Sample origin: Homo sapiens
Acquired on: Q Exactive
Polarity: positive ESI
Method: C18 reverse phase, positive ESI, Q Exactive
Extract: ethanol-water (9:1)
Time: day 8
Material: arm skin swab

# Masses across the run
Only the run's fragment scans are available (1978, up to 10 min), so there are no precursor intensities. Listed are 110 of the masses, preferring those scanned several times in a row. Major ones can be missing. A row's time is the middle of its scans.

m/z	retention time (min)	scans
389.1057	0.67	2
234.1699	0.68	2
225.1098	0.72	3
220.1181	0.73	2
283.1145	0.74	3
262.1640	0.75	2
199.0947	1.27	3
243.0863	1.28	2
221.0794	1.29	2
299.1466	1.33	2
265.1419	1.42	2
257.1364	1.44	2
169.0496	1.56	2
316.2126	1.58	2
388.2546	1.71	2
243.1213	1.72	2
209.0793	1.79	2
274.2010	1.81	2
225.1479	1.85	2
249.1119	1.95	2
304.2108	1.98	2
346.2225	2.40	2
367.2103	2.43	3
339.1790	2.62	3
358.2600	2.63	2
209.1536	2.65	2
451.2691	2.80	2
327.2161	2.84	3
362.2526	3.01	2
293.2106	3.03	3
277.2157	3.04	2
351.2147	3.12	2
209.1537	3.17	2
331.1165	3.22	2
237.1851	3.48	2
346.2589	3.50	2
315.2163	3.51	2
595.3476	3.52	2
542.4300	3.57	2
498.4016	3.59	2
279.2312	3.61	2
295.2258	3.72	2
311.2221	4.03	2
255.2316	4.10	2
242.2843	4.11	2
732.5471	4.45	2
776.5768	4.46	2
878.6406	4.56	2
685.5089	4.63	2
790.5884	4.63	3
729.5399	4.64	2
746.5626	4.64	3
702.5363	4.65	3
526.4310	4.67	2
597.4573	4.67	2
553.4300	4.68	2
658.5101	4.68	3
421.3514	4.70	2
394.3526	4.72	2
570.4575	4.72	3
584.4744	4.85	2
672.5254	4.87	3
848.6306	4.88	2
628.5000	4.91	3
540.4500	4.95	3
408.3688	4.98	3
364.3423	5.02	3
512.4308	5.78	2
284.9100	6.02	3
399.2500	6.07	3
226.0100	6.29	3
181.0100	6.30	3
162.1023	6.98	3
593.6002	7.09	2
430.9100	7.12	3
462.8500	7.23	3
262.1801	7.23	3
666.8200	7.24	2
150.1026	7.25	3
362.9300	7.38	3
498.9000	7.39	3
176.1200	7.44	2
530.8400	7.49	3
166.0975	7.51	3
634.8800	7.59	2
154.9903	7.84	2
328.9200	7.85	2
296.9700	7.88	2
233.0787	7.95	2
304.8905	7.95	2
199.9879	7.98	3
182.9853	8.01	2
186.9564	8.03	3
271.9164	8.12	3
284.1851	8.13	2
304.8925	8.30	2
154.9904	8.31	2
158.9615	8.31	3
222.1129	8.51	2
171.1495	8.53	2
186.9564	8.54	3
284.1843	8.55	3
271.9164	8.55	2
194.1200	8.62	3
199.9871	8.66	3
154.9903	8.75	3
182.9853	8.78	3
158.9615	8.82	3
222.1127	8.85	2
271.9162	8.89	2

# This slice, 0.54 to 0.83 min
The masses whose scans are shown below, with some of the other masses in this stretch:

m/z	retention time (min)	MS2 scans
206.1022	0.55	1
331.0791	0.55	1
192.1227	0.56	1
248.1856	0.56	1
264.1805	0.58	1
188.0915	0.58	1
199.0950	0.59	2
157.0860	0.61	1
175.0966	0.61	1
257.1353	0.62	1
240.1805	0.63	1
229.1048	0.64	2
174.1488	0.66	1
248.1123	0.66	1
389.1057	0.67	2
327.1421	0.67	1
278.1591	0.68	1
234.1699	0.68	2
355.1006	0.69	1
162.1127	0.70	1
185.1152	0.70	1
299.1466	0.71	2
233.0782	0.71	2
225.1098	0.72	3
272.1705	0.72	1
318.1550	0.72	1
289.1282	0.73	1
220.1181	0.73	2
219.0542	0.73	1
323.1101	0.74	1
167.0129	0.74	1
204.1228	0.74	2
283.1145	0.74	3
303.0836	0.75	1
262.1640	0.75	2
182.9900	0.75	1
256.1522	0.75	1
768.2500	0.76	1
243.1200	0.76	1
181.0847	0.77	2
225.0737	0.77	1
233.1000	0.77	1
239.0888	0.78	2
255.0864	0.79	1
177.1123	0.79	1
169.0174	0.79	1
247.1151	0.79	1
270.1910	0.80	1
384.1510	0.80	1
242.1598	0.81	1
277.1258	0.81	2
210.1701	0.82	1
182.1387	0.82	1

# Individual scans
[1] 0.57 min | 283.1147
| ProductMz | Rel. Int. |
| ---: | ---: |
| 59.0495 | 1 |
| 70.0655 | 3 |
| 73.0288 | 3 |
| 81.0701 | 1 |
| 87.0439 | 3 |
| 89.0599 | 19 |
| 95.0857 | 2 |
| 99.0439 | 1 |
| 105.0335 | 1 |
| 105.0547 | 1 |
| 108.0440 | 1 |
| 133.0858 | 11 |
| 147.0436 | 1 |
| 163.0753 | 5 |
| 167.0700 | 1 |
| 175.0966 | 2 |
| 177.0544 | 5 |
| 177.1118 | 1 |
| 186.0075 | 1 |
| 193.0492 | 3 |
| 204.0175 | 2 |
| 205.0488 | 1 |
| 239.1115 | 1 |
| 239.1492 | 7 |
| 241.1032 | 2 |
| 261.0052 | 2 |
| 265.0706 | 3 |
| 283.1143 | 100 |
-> By mass alone: 105.0547 C4H9O3+, 95.0857 C7H11+, 89.0599 C4H9O2+, 87.0439 C4H7O2+, 81.0701 C6H9+, 73.0288 C3H5O2+, 70.0655 C4H8N+, 59.0495 C3H7O+. Possible markers: 89.0599 (polyethylene glycol unit), 70.0655 (proline immonium).

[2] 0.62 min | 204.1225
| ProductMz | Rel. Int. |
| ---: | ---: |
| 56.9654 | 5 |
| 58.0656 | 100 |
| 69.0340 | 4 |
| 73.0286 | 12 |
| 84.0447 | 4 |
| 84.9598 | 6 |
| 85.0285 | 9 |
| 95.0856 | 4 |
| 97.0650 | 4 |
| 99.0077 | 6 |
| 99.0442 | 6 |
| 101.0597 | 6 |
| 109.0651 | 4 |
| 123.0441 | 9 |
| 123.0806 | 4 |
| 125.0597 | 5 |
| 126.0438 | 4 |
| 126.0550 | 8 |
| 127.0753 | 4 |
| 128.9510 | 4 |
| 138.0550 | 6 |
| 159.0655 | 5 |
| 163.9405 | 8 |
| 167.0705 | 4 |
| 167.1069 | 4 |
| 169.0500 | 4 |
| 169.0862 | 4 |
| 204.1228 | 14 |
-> Ion formula C9H18NO4+; adduct and structure open. (p = 0.99).
Annotated peaks: m/z 58.0656 C3H8N+ | m/z 69.0340 C4H5O+ | m/z 73.0286 C3H5O2+ | m/z 84.0447 C4H6NO+ | m/z 85.0285 C4H5O2+ | m/z 97.0650 C6H9O+ | m/z 99.0077 C4H3O3+ | m/z 99.0442 C5H7O2+ | m/z 101.0597 C5H9O2+ | m/z 109.0651 C7H9O+ | m/z 123.0441 C7H7O2+ | m/z 125.0597 C7H9O2+ | m/z 126.0550 C6H8NO2+ | m/z 138.0550 C7H8NO2+ | m/z 159.0655 C7H11O4+ (loss of C2H7N) | m/z 169.0862 C9H13O3+ (loss of H2O + NH3) | m/z 204.1228 C9H18NO4+ precursor

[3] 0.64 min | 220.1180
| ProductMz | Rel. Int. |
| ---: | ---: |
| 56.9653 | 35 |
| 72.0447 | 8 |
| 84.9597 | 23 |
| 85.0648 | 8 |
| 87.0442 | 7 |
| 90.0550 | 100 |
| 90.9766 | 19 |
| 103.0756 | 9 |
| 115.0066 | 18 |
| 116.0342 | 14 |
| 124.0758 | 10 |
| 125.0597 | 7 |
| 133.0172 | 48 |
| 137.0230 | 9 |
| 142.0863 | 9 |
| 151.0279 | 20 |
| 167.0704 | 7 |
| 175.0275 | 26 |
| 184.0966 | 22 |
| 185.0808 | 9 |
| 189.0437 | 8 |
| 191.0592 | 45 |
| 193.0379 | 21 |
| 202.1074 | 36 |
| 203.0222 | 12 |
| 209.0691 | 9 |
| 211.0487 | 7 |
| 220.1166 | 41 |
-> [M+H]+ of C9H17NO5; probably pantothenic acid, CC(C)(CO)C(O)C(=O)NCCC(=O)O or a near isomer.

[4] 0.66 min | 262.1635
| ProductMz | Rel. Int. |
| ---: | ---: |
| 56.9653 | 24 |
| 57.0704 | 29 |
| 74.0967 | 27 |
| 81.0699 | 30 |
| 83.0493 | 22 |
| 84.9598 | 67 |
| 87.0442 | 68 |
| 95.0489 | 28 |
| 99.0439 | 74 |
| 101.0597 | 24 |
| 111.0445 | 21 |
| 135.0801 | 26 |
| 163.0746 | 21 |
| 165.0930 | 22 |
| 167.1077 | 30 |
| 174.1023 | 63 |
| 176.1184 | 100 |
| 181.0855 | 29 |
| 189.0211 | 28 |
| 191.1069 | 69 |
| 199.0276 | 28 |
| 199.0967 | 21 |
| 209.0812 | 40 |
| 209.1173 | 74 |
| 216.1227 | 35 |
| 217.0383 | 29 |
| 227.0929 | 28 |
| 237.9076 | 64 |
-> C12H24NO5+; most likely C12H23NO5 as [M+H]+. No structure assigned. This scan alone may not settle the call. (p = 0.72).
Annotated peaks: m/z 57.0704 C4H9+ | m/z 74.0967 C4H12N+ | m/z 81.0699 C6H9+ | m/z 83.0493 C5H7O+ | m/z 87.0442 C4H7O2+ | m/z 95.0489 C6H7O+ | m/z 99.0439 C5H7O2+ | m/z 101.0597 C5H9O2+ | m/z 111.0445 C6H7O2+ | m/z 135.0801 C9H11O+ | m/z 163.0746 C10H11O2+ | m/z 167.1077 C10H15O2+ | m/z 181.0855 C10H13O3+ | m/z 191.1069 C12H15O2+ | m/z 199.0967 C10H15O4+ | m/z 209.1173 C12H17O3+ (loss of 2 H2O + NH3) | m/z 216.1227 C10H18NO4+ (loss of C2H6O)

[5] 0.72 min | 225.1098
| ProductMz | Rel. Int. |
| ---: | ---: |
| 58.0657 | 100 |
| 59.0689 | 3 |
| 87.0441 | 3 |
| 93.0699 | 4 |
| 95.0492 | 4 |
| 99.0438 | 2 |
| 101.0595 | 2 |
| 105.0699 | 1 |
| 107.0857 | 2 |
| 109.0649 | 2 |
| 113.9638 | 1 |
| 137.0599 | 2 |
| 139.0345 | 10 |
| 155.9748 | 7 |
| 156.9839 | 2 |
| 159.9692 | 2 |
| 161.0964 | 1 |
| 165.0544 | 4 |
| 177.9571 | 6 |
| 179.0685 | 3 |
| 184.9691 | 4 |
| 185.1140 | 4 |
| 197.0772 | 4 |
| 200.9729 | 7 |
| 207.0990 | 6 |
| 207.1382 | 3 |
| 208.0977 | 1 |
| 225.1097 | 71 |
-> Ion formula probably C10H18NaO4+. This scan alone may not settle the call. Much of the strong signal is not assigned to this ion.

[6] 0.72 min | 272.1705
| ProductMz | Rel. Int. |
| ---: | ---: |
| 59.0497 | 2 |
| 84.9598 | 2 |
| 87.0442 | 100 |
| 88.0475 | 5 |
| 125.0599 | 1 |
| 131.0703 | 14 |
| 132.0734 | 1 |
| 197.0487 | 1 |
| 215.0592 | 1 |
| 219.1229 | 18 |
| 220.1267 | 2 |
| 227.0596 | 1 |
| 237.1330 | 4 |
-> C10H26NO7+; most likely C10H22O7 as [M+NH4]+. No structure assigned. (p = 0.82).
Annotated peaks: m/z 87.0442 C4H7O2+ | m/z 131.0703 C6H11O3+ | m/z 219.1229 C10H19O5+ (loss of 2 H2O + NH3)

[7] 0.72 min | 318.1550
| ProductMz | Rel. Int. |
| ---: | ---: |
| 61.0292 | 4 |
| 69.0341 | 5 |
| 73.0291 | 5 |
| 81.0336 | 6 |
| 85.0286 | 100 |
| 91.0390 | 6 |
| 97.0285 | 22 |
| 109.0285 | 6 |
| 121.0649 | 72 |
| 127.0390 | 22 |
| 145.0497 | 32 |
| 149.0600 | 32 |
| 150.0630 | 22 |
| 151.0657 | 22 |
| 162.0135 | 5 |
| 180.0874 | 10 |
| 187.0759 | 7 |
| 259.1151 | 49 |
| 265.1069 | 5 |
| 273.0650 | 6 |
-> [M+NH4]+ of C14H20O7; probably Salidroside, OCC1OC(OCCc2ccc(O)cc2)C(O)C(O)C1O or a near isomer. (p = 0.71). Likely class: Organooxygen compounds.
Candidates for C14H20O7 [M+NH4]+, with the chance of each: Salidroside, OCC1OC(OCCc2ccc(O)cc2)C(O)C(O)C1O (37%) | OCCc1ccc(OC2OC(CO)C(O)C(O)C2O)cc1 (10%) | something else (53%)
Annotated peaks: m/z 69.0341 C4H5O+ | m/z 73.0291 C3H5O2+ | m/z 81.0336 C5H5O+ | m/z 85.0286 C4H5O2+ | m/z 91.0390 C3H7O3+ | m/z 97.0285 C5H5O2+ | m/z 109.0285 C6H5O2+ | m/z 121.0649 C8H9O+ | m/z 127.0390 C6H7O3+ | m/z 145.0497 C6H9O4+ | m/z 149.0600 C9H9O2+ | m/z 180.0874 C6H14NO5+ | m/z 187.0759 C12H11O2+ | m/z 265.1069 C14H17O5+ (loss of 2 H2O + NH3)

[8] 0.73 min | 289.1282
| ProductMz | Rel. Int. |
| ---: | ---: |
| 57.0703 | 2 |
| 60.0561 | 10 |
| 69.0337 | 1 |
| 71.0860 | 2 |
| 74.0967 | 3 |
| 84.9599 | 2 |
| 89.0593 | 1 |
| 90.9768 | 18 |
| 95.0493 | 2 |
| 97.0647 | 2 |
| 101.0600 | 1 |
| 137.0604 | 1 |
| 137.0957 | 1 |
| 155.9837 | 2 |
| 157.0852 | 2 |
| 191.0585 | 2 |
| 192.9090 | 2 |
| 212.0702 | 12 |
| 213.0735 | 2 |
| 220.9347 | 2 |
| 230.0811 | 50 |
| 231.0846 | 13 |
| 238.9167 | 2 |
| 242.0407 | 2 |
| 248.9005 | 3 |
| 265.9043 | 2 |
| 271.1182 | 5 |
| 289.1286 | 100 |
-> Ion formula probably C14H17N4O3+. (p = 0.63).
Annotated peaks: m/z 57.0703 C4H9+ | m/z 71.0860 C5H11+ | m/z 74.0967 C4H12N+ | m/z 212.0702 C13H10NO2+ (loss of CH7N3O) | m/z 230.0811 C13H12NO3+ (loss of CH5N3) | m/z 271.1182 C14H15N4O2+ (loss of H2O) | m/z 289.1286 C14H17N4O3+ precursor

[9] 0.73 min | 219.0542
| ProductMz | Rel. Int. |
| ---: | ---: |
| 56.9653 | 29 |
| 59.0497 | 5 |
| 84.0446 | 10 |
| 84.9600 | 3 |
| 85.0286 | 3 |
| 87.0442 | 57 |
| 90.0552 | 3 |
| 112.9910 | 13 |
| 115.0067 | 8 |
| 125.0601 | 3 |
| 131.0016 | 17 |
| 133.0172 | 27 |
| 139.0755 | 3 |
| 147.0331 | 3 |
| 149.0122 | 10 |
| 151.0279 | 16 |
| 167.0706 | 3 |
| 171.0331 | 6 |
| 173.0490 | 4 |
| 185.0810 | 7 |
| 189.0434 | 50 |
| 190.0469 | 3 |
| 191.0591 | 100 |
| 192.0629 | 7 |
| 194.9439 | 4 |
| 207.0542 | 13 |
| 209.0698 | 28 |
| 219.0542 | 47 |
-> Likely calcium adduct ion: CaC7H15O5+. This scan alone may not settle the call. (p = 0.95)

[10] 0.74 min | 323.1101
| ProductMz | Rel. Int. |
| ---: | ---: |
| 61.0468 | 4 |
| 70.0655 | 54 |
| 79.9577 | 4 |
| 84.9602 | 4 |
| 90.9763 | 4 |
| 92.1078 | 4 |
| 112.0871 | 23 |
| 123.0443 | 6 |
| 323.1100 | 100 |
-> Elutes with scan 7, and together they fit one molecule, C14H20O7, as [M+NH4]+ there and [M+Na]+ here. Going by this scan only: By mass alone: 123.0443 C7H7O2+, 70.0655 C4H8N+. Possible markers: 70.0655 (proline immonium).

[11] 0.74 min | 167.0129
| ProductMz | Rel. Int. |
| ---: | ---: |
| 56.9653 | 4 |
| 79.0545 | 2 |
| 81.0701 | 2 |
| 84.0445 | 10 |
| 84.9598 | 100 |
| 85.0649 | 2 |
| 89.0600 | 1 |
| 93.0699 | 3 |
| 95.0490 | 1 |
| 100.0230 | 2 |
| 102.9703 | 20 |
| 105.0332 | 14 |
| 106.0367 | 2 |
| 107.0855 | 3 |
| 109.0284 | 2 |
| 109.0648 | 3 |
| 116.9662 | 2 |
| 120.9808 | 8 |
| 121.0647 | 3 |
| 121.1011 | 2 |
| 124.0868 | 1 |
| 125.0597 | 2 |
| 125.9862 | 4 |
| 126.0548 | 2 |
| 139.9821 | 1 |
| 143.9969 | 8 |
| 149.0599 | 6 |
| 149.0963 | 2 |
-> Likely inorganic or metal-containing ion. (p = 0.80)

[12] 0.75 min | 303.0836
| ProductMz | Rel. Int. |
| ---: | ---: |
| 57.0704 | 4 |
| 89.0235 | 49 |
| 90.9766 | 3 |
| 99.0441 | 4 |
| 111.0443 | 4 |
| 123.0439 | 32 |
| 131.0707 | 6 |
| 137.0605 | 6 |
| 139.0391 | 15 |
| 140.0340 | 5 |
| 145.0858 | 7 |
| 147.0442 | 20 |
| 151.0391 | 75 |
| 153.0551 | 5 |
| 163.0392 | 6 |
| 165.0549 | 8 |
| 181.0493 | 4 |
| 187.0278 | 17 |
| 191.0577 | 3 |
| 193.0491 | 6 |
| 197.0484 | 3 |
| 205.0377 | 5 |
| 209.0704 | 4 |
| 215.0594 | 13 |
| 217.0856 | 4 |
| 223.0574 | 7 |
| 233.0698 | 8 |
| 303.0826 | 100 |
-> Ion formula probably C14H16NaO6+. This ion alone may not settle the call. (p = 0.57).
Annotated peaks: m/z 57.0704 C4H9+ | m/z 89.0235 C3H5O3+ | m/z 99.0441 C5H7O2+ | m/z 111.0443 C6H7O2+ | m/z 123.0439 C7H7O2+ | m/z 131.0707 C6H11O3+ | m/z 137.0605 C8H9O2+ | m/z 139.0391 C7H7O3+ | m/z 145.0858 C7H13O3+ | m/z 147.0442 C9H7O2+ | m/z 151.0391 C8H7O3+ | m/z 153.0551 C8H9O3+ | m/z 163.0392 C9H7O3+ | m/z 165.0549 C9H9O3+ | m/z 181.0493 C9H9O4+ | m/z 193.0491 C10H9O4+ | m/z 217.0856 C13H13O3+ (loss of CH3NaO3) | m/z 223.0574 C9H12NaO5+ (loss of C5H4O) | m/z 303.0826 C14H16NaO6+ precursor

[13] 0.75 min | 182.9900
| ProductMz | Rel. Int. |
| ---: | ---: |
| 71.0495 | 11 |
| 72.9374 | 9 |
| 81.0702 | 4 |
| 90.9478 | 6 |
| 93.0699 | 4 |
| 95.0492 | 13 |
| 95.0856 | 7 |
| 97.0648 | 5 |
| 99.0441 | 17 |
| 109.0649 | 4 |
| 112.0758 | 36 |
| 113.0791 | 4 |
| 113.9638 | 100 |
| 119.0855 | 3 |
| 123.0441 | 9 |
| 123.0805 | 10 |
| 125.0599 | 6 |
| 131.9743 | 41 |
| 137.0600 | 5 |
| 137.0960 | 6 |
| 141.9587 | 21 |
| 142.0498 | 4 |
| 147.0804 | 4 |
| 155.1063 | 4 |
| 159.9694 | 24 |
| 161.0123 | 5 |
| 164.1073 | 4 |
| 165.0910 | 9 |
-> Likely inorganic or metal-containing ion. This scan alone may not settle the call. (p = 0.78)

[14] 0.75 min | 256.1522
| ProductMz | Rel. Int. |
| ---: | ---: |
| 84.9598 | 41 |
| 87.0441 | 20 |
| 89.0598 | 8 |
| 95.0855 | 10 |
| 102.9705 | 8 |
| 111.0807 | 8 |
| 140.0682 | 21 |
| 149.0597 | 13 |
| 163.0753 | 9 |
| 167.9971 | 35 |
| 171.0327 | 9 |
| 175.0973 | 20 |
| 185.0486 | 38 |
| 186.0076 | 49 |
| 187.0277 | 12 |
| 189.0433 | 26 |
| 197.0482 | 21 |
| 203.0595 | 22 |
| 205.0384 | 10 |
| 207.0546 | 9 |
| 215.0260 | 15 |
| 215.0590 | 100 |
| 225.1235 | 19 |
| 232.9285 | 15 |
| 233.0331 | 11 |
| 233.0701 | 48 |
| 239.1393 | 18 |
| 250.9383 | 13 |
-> Ion formula probably C11H23NNaO4+. This ion alone may not settle the call. Much of the strong signal is not assigned to this ion.

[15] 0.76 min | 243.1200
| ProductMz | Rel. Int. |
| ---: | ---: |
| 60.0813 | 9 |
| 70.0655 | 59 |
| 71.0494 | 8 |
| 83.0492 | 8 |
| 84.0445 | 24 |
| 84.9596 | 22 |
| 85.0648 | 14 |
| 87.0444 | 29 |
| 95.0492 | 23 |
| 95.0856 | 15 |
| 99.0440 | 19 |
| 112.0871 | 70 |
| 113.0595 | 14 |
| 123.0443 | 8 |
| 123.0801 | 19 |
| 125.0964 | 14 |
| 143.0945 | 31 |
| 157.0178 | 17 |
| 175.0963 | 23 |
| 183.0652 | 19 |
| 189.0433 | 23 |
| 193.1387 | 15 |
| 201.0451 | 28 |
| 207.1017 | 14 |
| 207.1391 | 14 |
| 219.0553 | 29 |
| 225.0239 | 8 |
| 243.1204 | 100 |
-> By mass alone: 87.0444 C4H7O2+, 84.0445 C4H6NO+, 70.0655 C4H8N+. Possible markers: 84.0445 (glutamate or glutamine fragment), 70.0655 (proline immonium).

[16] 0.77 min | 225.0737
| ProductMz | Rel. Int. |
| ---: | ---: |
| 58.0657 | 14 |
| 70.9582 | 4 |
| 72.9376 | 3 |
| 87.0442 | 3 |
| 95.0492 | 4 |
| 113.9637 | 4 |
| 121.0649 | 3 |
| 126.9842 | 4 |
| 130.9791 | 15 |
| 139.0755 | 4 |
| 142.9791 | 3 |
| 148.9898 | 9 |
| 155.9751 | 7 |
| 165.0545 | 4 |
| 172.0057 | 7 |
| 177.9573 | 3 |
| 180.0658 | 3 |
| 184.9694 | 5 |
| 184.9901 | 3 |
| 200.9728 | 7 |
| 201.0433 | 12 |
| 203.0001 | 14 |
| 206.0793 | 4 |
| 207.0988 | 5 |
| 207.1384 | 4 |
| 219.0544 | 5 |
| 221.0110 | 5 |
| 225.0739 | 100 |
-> Ion formula probably C9H14NaO5+. This scan alone may not settle the call.

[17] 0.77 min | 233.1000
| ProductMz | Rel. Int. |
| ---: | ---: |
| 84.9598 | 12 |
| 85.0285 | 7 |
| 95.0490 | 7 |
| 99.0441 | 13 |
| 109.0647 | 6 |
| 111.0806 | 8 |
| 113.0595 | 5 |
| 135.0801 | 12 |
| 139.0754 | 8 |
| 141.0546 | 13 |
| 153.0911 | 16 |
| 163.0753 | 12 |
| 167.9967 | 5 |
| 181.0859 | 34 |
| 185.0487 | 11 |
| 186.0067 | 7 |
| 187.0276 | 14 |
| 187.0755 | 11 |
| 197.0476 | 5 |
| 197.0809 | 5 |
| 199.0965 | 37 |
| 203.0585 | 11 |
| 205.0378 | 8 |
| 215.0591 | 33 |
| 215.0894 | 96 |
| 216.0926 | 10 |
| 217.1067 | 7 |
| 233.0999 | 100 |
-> Ion formula C8H18NaO6+; adduct and structure open. This scan alone may not settle the call.

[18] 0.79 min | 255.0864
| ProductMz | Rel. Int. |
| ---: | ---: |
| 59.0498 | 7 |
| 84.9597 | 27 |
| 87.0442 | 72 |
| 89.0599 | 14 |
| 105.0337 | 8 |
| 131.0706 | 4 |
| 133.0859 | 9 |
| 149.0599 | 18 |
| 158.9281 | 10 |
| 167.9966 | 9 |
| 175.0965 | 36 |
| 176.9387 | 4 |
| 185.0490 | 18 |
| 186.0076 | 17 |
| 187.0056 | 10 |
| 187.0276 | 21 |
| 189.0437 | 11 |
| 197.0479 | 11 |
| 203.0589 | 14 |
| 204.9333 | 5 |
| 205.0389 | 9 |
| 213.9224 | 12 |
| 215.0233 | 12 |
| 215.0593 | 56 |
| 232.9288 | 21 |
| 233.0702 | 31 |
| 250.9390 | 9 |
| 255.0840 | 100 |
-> By mass alone: 131.0706 C6H11O3+, 89.0599 C4H9O2+, 87.0442 C4H7O2+, 59.0498 C3H7O+. Possible markers: 89.0599 (polyethylene glycol unit).

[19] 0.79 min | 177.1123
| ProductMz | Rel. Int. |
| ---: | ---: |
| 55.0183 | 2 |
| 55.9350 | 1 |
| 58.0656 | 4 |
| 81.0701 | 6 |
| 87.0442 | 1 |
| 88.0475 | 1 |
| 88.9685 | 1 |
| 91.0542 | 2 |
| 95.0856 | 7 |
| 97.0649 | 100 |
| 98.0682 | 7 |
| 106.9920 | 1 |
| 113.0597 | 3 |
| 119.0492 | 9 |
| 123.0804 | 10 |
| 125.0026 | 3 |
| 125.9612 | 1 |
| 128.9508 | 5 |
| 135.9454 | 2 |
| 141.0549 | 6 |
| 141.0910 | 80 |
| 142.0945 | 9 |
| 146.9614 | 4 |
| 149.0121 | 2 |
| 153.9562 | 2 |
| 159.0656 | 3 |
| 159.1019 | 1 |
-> C8H17O4+; most likely C8H16O4 as [M+H]+. No structure assigned. (p = 0.96).
Candidates for C8H16O4 [M+H]+, with the chance of each: CC(O)C1(O)CCC(O)OC1C (in silico) (18%) | 2,3-Dihydropyrenophorolic acid, CC(O)CCC(O)CCC(=O)O (4%) | something else (78%)
Annotated peaks: m/z 81.0701 C6H9+ | m/z 95.0856 C7H11+ | m/z 97.0649 C6H9O+ | m/z 123.0804 C8H11O+ (loss of 3 H2O) | m/z 141.0910 C8H13O2+ (loss of 2 H2O)

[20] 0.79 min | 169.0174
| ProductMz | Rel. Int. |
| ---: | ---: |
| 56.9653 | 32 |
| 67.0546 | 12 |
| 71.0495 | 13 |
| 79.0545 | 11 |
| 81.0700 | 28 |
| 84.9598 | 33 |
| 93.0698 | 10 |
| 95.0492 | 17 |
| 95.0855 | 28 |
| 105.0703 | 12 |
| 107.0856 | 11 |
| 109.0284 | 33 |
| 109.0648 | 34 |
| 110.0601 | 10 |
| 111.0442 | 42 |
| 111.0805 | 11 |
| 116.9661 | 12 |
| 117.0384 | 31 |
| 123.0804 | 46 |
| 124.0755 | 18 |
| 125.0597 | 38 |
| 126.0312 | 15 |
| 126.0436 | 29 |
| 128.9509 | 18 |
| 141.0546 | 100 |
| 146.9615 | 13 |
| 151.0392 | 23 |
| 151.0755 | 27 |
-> By mass alone: 71.0495 C4H7O+.

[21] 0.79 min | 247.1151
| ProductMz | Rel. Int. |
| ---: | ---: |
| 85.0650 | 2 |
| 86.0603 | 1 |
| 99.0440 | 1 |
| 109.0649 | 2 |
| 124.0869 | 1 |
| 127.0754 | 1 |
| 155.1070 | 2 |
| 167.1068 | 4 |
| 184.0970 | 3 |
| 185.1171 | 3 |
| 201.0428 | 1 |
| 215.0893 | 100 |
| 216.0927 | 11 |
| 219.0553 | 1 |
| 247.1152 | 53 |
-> Ion formula probably C9H20NaO6+. This scan alone may not settle the call. (p = 0.75).
Annotated peaks: m/z 215.0893 C8H16NaO5+ (loss of CH4O) | m/z 247.1152 C9H20NaO6+ precursor

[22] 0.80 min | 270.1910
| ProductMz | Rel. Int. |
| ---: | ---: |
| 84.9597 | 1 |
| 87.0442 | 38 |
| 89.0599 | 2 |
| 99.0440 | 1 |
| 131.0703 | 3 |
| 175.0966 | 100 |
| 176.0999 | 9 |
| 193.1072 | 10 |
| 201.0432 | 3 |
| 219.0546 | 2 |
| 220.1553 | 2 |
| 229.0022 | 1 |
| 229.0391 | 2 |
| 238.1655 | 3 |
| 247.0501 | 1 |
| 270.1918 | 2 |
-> Ion formula probably C11H28NO6+. (p = 0.50).
Annotated peaks: m/z 87.0442 C4H7O2+ | m/z 175.0966 C8H15O4+ | m/z 193.1072 C8H17O5+ | m/z 270.1918 C11H28NO6+ precursor

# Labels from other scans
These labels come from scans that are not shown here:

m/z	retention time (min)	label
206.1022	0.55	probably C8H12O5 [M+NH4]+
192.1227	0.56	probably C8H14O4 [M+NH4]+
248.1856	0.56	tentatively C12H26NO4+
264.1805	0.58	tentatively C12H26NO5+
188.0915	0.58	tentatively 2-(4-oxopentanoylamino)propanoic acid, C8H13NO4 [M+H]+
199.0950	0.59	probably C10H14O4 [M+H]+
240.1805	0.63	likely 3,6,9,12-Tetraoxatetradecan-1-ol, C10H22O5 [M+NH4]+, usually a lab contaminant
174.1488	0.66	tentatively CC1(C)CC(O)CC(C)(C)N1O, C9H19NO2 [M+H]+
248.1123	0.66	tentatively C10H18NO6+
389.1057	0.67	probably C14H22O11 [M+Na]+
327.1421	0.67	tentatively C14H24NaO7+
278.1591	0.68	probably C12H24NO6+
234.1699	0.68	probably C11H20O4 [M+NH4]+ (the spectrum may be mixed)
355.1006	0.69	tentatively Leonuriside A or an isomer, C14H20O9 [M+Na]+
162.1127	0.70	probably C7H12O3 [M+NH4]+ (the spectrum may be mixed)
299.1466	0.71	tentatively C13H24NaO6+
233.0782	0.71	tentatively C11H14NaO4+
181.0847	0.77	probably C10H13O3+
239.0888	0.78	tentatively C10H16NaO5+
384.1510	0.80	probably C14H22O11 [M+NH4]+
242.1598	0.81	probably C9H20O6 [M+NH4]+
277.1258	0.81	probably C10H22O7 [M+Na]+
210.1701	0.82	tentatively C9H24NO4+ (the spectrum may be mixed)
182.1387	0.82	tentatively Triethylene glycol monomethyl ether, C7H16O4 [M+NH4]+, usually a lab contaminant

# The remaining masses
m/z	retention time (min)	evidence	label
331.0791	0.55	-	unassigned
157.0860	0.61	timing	probably [M+H-H2O]+ of the molecule that gives 192.1227 (C8H14O4)
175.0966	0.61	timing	probably [M+H]+ of the molecule that gives 192.1227 (C8H14O4)
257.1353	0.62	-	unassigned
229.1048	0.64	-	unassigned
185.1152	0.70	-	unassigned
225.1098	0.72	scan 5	tentatively C10H18NaO4+ (the spectrum may be mixed)
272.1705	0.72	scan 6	probably C10H22O7 [M+NH4]+
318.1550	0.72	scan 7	likely Salidroside or an isomer, C14H20O7 [M+NH4]+
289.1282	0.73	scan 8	tentatively C14H17N4O3+
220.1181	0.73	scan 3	likely pantothenic acid or an isomer, C9H17NO5 [M+H]+
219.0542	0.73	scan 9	probably a calcium adduct ion
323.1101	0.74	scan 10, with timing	probably [M+Na]+ of the molecule that gives 318.1550 (likely Salidroside or an isomer)
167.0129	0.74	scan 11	probably an inorganic or metal-containing ion
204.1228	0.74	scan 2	C9H18NO4+
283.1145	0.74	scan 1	unassigned
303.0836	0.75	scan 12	tentatively C14H16NaO6+
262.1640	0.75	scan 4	probably C12H23NO5 [M+H]+
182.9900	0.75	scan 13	probably an inorganic or metal-containing ion
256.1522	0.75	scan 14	tentatively C11H23NNaO4+ (the spectrum may be mixed)
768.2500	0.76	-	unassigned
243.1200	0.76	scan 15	unassigned
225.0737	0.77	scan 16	tentatively C9H14NaO5+
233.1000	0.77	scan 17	probably C8H18NaO6+
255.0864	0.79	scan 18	unassigned
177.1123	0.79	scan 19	probably C8H16O4 [M+H]+
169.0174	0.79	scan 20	unassigned
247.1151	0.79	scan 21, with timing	probably [M+Na]+ of the molecule that gives 242.1598 (C9H20O6)
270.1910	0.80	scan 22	tentatively C11H28NO6+

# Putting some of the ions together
- At 0.56 min, 3 masses probably come from one molecule, C8H14O4: 192.1227 [M+NH4]+, 175.0966 [M+H]+ and 157.0860 [M+H-H2O]+.
- At 0.72 min, 2 masses probably come from one molecule, likely Salidroside or an isomer (C14H20O7): 318.1550 [M+NH4]+ and 323.1101 [M+Na]+.
- At 0.81 min, 2 masses probably come from one molecule, C9H20O6: 242.1598 [M+NH4]+ and 247.1151 [M+Na]+.